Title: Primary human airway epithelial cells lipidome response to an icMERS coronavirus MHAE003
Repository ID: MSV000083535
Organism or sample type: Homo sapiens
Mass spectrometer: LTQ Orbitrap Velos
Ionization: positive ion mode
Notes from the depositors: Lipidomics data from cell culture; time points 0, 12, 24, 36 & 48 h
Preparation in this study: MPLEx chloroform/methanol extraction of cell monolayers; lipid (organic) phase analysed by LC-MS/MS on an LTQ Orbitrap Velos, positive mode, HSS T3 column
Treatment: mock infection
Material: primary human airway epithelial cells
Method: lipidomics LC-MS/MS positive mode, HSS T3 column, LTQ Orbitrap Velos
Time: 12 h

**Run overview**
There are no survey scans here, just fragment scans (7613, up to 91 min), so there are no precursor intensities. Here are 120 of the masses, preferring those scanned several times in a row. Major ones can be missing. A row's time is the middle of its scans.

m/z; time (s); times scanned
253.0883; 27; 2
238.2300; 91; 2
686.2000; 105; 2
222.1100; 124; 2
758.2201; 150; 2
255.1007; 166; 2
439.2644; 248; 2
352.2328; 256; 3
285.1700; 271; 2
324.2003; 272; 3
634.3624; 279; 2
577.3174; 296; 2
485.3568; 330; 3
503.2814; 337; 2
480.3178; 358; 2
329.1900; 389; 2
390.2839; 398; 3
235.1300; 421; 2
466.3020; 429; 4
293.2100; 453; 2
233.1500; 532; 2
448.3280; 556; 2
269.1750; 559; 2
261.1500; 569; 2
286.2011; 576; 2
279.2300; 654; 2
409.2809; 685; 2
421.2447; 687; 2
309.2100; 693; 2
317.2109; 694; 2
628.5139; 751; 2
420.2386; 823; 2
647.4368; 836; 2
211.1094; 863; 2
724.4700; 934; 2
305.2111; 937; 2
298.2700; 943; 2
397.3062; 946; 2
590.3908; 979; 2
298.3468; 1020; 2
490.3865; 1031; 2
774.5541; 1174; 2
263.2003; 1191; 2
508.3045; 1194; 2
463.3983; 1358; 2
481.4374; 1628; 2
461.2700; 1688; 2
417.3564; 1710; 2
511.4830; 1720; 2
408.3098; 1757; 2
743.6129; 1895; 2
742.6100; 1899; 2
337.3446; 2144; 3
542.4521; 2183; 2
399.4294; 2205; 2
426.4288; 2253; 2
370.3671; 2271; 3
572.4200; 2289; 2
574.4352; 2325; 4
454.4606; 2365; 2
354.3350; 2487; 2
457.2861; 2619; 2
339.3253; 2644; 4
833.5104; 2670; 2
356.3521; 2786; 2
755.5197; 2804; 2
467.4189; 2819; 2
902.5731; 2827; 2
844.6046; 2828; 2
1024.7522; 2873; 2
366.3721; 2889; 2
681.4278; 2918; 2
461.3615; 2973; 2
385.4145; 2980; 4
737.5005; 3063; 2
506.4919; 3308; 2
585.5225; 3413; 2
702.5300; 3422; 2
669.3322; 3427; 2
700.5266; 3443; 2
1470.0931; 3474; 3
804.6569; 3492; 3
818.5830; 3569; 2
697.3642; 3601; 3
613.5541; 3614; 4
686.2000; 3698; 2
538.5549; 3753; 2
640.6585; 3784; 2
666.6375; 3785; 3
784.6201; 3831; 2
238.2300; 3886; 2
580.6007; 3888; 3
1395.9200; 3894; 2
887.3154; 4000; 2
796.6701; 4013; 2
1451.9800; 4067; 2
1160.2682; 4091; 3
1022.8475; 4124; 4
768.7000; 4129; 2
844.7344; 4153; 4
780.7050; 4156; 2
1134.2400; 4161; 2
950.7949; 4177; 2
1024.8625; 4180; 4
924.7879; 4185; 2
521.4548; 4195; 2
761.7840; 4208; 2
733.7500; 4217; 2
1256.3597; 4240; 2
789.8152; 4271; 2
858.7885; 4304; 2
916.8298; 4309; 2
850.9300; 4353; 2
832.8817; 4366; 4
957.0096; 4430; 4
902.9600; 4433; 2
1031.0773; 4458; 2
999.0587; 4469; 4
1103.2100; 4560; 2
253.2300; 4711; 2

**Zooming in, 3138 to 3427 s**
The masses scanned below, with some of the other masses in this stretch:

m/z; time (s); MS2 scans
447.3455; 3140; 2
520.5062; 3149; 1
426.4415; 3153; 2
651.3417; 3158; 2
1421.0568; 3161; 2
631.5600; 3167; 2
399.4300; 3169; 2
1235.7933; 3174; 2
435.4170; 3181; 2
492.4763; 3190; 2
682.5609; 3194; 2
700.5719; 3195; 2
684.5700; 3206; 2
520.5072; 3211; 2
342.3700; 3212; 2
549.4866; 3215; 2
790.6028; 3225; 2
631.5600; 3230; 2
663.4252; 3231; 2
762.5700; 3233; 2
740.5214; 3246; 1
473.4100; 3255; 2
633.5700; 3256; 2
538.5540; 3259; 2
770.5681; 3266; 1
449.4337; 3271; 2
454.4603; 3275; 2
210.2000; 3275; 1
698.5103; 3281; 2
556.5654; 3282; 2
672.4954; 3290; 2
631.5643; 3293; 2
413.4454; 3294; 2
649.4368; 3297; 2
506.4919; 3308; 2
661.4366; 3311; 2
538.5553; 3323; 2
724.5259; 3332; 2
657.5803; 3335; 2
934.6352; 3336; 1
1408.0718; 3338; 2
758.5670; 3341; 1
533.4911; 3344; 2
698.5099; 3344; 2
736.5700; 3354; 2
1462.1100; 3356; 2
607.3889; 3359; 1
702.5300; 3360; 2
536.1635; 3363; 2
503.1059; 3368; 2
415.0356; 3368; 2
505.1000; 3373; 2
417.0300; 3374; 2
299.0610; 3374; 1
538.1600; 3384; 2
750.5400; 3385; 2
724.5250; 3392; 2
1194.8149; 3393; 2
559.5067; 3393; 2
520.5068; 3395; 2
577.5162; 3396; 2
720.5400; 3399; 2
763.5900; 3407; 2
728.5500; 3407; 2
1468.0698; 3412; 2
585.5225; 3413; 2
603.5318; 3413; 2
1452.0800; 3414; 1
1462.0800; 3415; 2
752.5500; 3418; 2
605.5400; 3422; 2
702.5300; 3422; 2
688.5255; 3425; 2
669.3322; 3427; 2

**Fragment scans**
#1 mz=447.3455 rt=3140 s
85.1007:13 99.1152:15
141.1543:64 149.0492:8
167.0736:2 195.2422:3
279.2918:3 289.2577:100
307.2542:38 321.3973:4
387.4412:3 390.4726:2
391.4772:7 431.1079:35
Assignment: Best ion formula, uncertain: C28H47O4+. Much of the strong signal is not assigned to this ion.

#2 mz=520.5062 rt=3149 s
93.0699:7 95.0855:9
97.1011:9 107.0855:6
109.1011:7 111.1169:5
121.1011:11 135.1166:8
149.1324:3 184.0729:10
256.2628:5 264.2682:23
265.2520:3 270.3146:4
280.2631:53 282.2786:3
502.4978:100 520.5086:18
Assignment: Probably Cer 34:1;O2, C34H67NO3, as [M+H-H2O]+.
Peak assignments: 93.0699 = C7H9+; 95.0855 = C7H11+; 97.1011 = C7H13+; 107.0855 = C8H11+; 109.1011 = C8H13+; 111.1169 = C8H15+; 121.1011 = C9H13+; 135.1166 = C10H15+; 256.2628 = C16H34NO+; 264.2682 = C18H34N+; 270.3146 = C18H40N+; 280.2631 = C18H34NO+; 502.4978 = C34H64NO+; 520.5086 = C34H66NO2+ (precursor)

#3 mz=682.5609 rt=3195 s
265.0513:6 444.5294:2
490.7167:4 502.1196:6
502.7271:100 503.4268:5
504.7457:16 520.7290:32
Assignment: The ion is C40H76NO7+. This scan alone may not settle the call. Much of the strong signal is not assigned to this ion.

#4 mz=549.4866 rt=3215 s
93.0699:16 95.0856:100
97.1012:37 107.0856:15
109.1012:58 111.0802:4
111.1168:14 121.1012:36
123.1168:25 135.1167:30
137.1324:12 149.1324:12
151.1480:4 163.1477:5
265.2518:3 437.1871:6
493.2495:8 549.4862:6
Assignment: Likely formula C35H66O5 ([M+H-H2O]+, ion C35H65O4+).
Peak assignments: 93.0699 = C7H9+; 95.0856 = C7H11+; 97.1012 = C7H13+; 107.0856 = C8H11+; 109.1012 = C8H13+; 111.0802 = C7H11O+; 111.1168 = C8H15+; 121.1012 = C9H13+; 123.1168 = C9H15+; 135.1167 = C10H15+; 137.1324 = C10H17+; 149.1324 = C11H17+; 163.1477 = C12H19+; 549.4862 = C35H65O4+ (precursor)

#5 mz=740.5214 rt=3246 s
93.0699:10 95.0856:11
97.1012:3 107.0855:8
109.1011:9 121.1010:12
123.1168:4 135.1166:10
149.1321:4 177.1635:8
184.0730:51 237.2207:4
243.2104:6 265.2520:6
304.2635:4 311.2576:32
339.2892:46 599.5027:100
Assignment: The ion is C41H75NO8P+. Class: Glycerophospholipids.
Peak assignments: 93.0699 = C7H9+; 95.0856 = C7H11+; 107.0855 = C8H11+; 109.1011 = C8H13+; 121.1010 = C9H13+; 123.1168 = C9H15+; 135.1166 = C10H15+; 149.1321 = C11H17+; 177.1635 = C13H21+; 184.0730 = C5H15NO4P+; 243.2104 = C18H27+; 265.2520 = C18H33O+; 304.2635 = C20H34NO+; 311.2576 = C19H35O3+; 339.2892 = C21H39O3+; 599.5027 = C39H67O4+

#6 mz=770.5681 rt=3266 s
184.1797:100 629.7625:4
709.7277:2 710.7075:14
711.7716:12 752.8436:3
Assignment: Best ion formula, uncertain: C41H82NNaO8P+. Another ion of the same compound would help confirm this. Much of the strong signal is not assigned to this ion.

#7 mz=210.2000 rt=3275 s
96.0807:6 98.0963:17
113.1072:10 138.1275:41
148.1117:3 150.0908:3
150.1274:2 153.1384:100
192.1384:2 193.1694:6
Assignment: No confident match or formula.

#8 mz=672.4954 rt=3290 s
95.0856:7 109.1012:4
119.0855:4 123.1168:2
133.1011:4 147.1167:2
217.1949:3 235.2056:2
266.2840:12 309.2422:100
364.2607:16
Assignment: The ion is C37H71NO7P+.
Peak assignments: 95.0856 = C7H11+; 109.1012 = C8H13+; 266.2840 = C18H36N+; 309.2422 = C19H33O3+

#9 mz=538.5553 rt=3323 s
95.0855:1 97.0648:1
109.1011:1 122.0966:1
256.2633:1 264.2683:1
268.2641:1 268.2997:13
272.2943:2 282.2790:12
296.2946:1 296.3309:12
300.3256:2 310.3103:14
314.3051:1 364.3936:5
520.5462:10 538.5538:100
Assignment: Likely formula C35H71NO2 ([M+H]+, ion C35H72NO2+).
Peak assignments: 95.0855 = C7H11+; 97.0648 = C6H9O+; 109.1011 = C8H13+; 122.0966 = C8H12N+; 256.2633 = C16H34NO+; 264.2683 = C18H34N+; 268.2641 = C17H34NO+; 268.2997 = C18H38N+; 272.2943 = C17H38NO+; 282.2790 = C18H36NO+; 296.2946 = C19H38NO+; 296.3309 = C20H42N+; 300.3256 = C19H42NO+; 310.3103 = C20H40NO+; 314.3051 = C19H40NO2+; 364.3936 = C25H50N+; 520.5462 = C35H70NO+; 538.5538 = C35H72NO2+ (precursor)

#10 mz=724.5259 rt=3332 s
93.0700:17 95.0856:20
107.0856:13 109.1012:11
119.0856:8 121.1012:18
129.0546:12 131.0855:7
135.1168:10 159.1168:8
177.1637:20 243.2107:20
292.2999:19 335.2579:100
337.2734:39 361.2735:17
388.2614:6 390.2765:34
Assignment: The ion is C41H75NO7P+.
Peak assignments: 93.0700 = C7H9+; 95.0856 = C7H11+; 107.0856 = C8H11+; 109.1012 = C8H13+; 119.0856 = C9H11+; 121.1012 = C9H13+; 129.0546 = C6H9O3+; 131.0855 = C10H11+; 135.1168 = C10H15+; 159.1168 = C12H15+; 177.1637 = C13H21+; 243.2107 = C18H27+; 292.2999 = C20H38N+; 335.2579 = C21H35O3+; 337.2734 = C21H37O3+; 361.2735 = C23H37O3+

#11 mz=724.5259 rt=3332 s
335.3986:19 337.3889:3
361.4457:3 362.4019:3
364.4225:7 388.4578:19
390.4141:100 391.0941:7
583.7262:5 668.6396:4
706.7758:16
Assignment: Best ion formula, uncertain: C41H75NO7P+. Much of the strong signal is not assigned to this ion.

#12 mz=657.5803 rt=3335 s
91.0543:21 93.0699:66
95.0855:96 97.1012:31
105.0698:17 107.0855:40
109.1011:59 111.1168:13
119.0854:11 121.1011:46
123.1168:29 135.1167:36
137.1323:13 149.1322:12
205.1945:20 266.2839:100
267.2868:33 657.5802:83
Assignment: Best ion formula, uncertain: C43H77O4+. This scan alone may not settle the call.
Peak assignments: 91.0543 = C7H7+; 93.0699 = C7H9+; 95.0855 = C7H11+; 97.1012 = C7H13+; 105.0698 = C8H9+; 107.0855 = C8H11+; 109.1011 = C8H13+; 111.1168 = C8H15+; 119.0854 = C9H11+; 121.1011 = C9H13+; 123.1168 = C9H15+; 135.1167 = C10H15+; 137.1323 = C10H17+; 149.1322 = C11H17+; 205.1945 = C15H25+; 657.5802 = C43H77O4+ (precursor)

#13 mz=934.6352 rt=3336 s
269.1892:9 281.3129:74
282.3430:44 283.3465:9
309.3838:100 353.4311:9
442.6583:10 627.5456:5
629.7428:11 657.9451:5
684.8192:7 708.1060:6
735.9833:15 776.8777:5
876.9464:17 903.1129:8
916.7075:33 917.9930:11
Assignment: Best ion formula, uncertain: C49H93NO13P+. Much of the strong signal is not assigned to this ion.

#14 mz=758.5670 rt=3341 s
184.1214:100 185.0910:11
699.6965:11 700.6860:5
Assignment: Best ion formula, uncertain: C42H81NO8P+. This scan alone may not settle the call. Much of the strong signal is not assigned to this ion.

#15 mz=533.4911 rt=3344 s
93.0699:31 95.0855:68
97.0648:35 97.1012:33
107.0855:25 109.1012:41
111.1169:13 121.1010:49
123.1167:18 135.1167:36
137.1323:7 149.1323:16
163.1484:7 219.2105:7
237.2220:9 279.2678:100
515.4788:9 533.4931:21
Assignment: The ion is C35H65O3+.
Peak assignments: 93.0699 = C7H9+; 95.0855 = C7H11+; 97.0648 = C6H9O+; 97.1012 = C7H13+; 107.0855 = C8H11+; 109.1012 = C8H13+; 111.1169 = C8H15+; 121.1010 = C9H13+; 123.1167 = C9H15+; 135.1167 = C10H15+; 137.1323 = C10H17+; 149.1323 = C11H17+; 163.1484 = C12H19+; 219.2105 = C16H27+; 237.2220 = C16H29O+; 279.2678 = C19H35O+; 515.4788 = C35H63O2+; 533.4931 = C35H65O3+ (precursor)

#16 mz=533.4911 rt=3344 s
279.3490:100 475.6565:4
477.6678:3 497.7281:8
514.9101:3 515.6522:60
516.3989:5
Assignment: The ion is C35H65O3+. This scan alone may not settle the call. Much of the strong signal is not assigned to this ion.

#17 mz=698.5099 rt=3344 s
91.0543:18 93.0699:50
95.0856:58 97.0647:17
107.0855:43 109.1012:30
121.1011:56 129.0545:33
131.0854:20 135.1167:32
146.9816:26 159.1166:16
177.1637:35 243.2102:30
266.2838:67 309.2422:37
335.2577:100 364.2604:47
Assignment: The ion is C39H73NO7P+.
Peak assignments: 91.0543 = C7H7+; 93.0699 = C7H9+; 95.0856 = C7H11+; 97.0647 = C6H9O+; 107.0855 = C8H11+; 109.1012 = C8H13+; 121.1011 = C9H13+; 129.0545 = C6H9O3+; 131.0854 = C10H11+; 135.1167 = C10H15+; 159.1166 = C12H15+; 177.1637 = C13H21+; 243.2102 = C18H27+; 266.2838 = C18H36N+; 309.2422 = C19H33O3+; 335.2577 = C21H35O3+; 364.2604 = C18H39NO4P+

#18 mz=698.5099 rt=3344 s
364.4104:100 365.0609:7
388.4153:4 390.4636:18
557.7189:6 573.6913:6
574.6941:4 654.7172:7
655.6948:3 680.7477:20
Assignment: The ion is C39H73NO7P+. This scan alone may not settle the call. Much of the strong signal is not assigned to this ion.

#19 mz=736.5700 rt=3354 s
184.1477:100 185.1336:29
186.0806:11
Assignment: Best ion formula, uncertain: C43H78NO8+. This scan alone may not settle the call. Much of the strong signal is not assigned to this ion.

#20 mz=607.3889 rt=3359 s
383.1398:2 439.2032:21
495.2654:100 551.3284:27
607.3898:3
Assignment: Likely formula C38H55O4P ([M+H]+, ion C38H56O4P+).
Candidates for C38H55O4P [M+H]+, with the chance of each: CC(C)(C)c1ccc(OP(=O)(Oc2ccc(C(C)(C)C)cc2C(C)(C)C)Oc2ccc(C(C)(C)C)cc2C(C)(C)C)cc1 (in silico) 0.16; (2-tert-butylphenyl) bis(2,4-ditert-butylphenyl) phosphate, CC(C)(C)c1ccc(OP(=O)(Oc2ccccc2C(C)(C)C)Oc2ccc(C(C)(C)C)cc2C(C)(C)C)c(C(C)(C)C)c1 0.04; other 0.80
Peak assignments: 439.2032 = C26H32O4P+; 495.2654 = C30H40O4P+; 551.3284 = C34H48O4P+; 607.3898 = C38H56O4P+ (precursor)

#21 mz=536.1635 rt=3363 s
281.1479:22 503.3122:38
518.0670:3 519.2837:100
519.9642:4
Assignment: Likely siloxane background ion. This scan alone may not settle the call.

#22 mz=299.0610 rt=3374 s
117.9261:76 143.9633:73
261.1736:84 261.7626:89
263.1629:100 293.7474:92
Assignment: Best ion formula, uncertain: C12H16N2O3PS+.

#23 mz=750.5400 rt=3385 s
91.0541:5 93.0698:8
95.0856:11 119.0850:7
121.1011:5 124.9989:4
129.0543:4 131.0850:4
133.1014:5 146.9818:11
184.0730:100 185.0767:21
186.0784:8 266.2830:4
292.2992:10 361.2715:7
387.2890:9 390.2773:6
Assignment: The ion is C43H77NO7P+. Class: Glycerophospholipids.
Peak assignments: 91.0541 = C7H7+; 93.0698 = C7H9+; 95.0856 = C7H11+; 119.0850 = C9H11+; 121.1011 = C9H13+; 124.9989 = C2H6O4P+; 131.0850 = C10H11+; 133.1014 = C10H13+; 184.0730 = C5H15NO4P+; 266.2830 = C18H36N+; 292.2992 = C20H38N+; 361.2715 = C23H37O3+; 387.2890 = C25H39O3+

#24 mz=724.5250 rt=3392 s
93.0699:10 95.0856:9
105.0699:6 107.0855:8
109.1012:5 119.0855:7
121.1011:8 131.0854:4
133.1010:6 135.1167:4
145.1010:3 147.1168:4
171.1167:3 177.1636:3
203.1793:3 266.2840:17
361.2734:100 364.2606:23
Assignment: The ion is C41H75NO7P+.
Peak assignments: 93.0699 = C7H9+; 95.0856 = C7H11+; 105.0699 = C8H9+; 107.0855 = C8H11+; 109.1012 = C8H13+; 119.0855 = C9H11+; 121.1011 = C9H13+; 131.0854 = C10H11+; 133.1010 = C10H13+; 135.1167 = C10H15+; 266.2840 = C18H36N+; 361.2734 = C23H37O3+

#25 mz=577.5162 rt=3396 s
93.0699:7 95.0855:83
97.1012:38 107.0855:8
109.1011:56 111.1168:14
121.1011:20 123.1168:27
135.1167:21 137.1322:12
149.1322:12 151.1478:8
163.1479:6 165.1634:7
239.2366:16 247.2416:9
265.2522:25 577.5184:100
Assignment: The ion is C37H69O4+.
Peak assignments: 93.0699 = C7H9+; 95.0855 = C7H11+; 97.1012 = C7H13+; 107.0855 = C8H11+; 109.1011 = C8H13+; 111.1168 = C8H15+; 121.1011 = C9H13+; 123.1168 = C9H15+; 135.1167 = C10H15+; 137.1322 = C10H17+; 149.1322 = C11H17+; 151.1478 = C11H19+; 163.1479 = C12H19+; 165.1634 = C12H21+; 239.2366 = C16H31O+; 247.2416 = C18H31+; 265.2522 = C18H33O+; 577.5184 = C37H69O4+ (precursor)

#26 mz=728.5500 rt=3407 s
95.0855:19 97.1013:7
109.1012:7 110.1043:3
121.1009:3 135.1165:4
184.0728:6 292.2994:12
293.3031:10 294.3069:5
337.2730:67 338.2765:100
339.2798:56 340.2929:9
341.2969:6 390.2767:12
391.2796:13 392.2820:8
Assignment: Small ions: 109.1012 C8H13+, 97.1013 C7H13+, 95.0855 C7H11+.

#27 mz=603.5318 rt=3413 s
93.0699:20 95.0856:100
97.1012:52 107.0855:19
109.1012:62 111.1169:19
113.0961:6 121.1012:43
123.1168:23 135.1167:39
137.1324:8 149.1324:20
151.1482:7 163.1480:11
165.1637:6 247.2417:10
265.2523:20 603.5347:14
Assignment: The ion is C39H71O4+. Class: Glycerolipids.
Peak assignments: 93.0699 = C7H9+; 95.0856 = C7H11+; 97.1012 = C7H13+; 107.0855 = C8H11+; 109.1012 = C8H13+; 111.1169 = C8H15+; 113.0961 = C7H13O+; 121.1012 = C9H13+; 123.1168 = C9H15+; 135.1167 = C10H15+; 137.1324 = C10H17+; 149.1324 = C11H17+; 151.1482 = C11H19+; 163.1480 = C12H19+; 165.1637 = C12H21+; 247.2417 = C18H31+; 265.2523 = C18H33O+; 603.5347 = C39H71O4+ (precursor)

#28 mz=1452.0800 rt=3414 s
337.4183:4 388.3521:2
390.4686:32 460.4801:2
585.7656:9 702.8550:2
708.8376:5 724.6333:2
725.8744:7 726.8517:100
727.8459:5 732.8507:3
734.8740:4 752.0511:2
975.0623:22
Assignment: Best ion formula, uncertain: C82H153N2O14P2+. Another ion of the same compound would help confirm this. Much of the strong signal is not assigned to this ion.

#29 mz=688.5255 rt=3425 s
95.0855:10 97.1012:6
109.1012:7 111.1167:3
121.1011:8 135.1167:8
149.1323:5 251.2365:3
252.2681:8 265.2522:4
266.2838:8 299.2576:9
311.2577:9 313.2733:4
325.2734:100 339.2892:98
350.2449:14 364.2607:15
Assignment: Likely formula C38H74NO7P ([M+H]+, ion C38H75NO7P+).
Peak assignments: 95.0855 = C7H11+; 97.1012 = C7H13+; 109.1012 = C8H13+; 121.1011 = C9H13+; 135.1167 = C10H15+; 149.1323 = C11H17+; 252.2681 = C17H34N+; 266.2838 = C18H36N+; 299.2576 = C18H35O3+; 311.2577 = C19H35O3+; 313.2733 = C19H37O3+; 325.2734 = C20H37O3+; 339.2892 = C21H39O3+; 350.2449 = C17H37NO4P+

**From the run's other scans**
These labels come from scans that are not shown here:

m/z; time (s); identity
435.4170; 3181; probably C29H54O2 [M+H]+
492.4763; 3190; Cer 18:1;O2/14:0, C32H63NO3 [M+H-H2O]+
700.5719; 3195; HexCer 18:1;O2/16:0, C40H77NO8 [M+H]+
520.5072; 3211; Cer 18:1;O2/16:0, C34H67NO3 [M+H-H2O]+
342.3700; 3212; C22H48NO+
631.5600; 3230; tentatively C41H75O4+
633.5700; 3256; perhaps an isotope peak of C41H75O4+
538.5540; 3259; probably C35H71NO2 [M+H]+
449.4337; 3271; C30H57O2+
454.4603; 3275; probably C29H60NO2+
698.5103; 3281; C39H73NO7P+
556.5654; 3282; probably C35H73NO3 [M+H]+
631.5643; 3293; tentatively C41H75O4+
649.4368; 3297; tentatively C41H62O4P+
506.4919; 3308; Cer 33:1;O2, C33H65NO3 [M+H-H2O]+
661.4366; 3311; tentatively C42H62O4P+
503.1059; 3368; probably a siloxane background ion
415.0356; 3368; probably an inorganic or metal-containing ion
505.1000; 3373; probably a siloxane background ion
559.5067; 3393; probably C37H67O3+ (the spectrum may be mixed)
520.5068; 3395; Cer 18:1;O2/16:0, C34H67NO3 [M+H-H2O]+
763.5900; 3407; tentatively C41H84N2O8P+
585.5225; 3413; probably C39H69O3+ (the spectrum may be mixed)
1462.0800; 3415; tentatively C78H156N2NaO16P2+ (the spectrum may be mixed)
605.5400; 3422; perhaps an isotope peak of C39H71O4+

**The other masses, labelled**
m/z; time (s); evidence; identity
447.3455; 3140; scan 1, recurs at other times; tentatively C28H47O4+ (the spectrum may be mixed) (perhaps background, or a peak's tail)
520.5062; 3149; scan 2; likely Cer 34:1;O2, C34H67NO3 [M+H-H2O]+
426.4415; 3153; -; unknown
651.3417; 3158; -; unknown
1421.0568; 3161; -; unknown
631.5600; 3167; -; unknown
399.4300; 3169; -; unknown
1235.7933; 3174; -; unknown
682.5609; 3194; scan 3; probably C40H76NO7+ (the spectrum may be mixed)
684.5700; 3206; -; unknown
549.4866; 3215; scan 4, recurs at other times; probably C35H66O5 [M+H-H2O]+ (perhaps background, or a peak's tail)
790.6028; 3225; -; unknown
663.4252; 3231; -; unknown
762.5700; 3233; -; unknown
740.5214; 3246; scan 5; C41H75NO8P+
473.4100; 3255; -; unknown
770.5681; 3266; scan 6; tentatively C41H82NNaO8P+ (the spectrum may be mixed)
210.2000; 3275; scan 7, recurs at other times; unknown (perhaps background, or a peak's tail)
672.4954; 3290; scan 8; C37H71NO7P+
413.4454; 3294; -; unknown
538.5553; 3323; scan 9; probably C35H71NO2 [M+H]+
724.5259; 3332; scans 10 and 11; C41H75NO7P+
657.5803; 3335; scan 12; tentatively C43H77O4+
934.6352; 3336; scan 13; tentatively C49H93NO13P+ (the spectrum may be mixed)
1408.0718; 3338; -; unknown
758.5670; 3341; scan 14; tentatively C42H81NO8P+ (the spectrum may be mixed)
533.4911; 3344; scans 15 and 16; C35H65O3+
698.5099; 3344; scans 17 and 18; C39H73NO7P+
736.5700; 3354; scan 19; tentatively C43H78NO8+ (the spectrum may be mixed)
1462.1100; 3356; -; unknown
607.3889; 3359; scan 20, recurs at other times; probably C38H55O4P [M+H]+ (perhaps background, or a peak's tail)
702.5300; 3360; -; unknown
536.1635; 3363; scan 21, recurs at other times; probably a siloxane background ion (perhaps background, or a peak's tail)
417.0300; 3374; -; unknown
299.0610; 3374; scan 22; tentatively C12H16N2O3PS+
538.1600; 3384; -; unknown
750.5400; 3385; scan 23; C43H77NO7P+
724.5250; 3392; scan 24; C41H75NO7P+
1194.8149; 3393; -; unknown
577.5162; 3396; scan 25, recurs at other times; C37H69O4+ (perhaps background, or a peak's tail)
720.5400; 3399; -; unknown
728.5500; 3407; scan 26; unknown
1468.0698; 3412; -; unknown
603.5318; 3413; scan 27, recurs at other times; C39H71O4+ (perhaps background, or a peak's tail)
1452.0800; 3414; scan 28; tentatively C82H153N2O14P2+ (the spectrum may be mixed)
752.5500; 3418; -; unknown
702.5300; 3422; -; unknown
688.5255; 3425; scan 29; probably C38H74NO7P [M+H]+
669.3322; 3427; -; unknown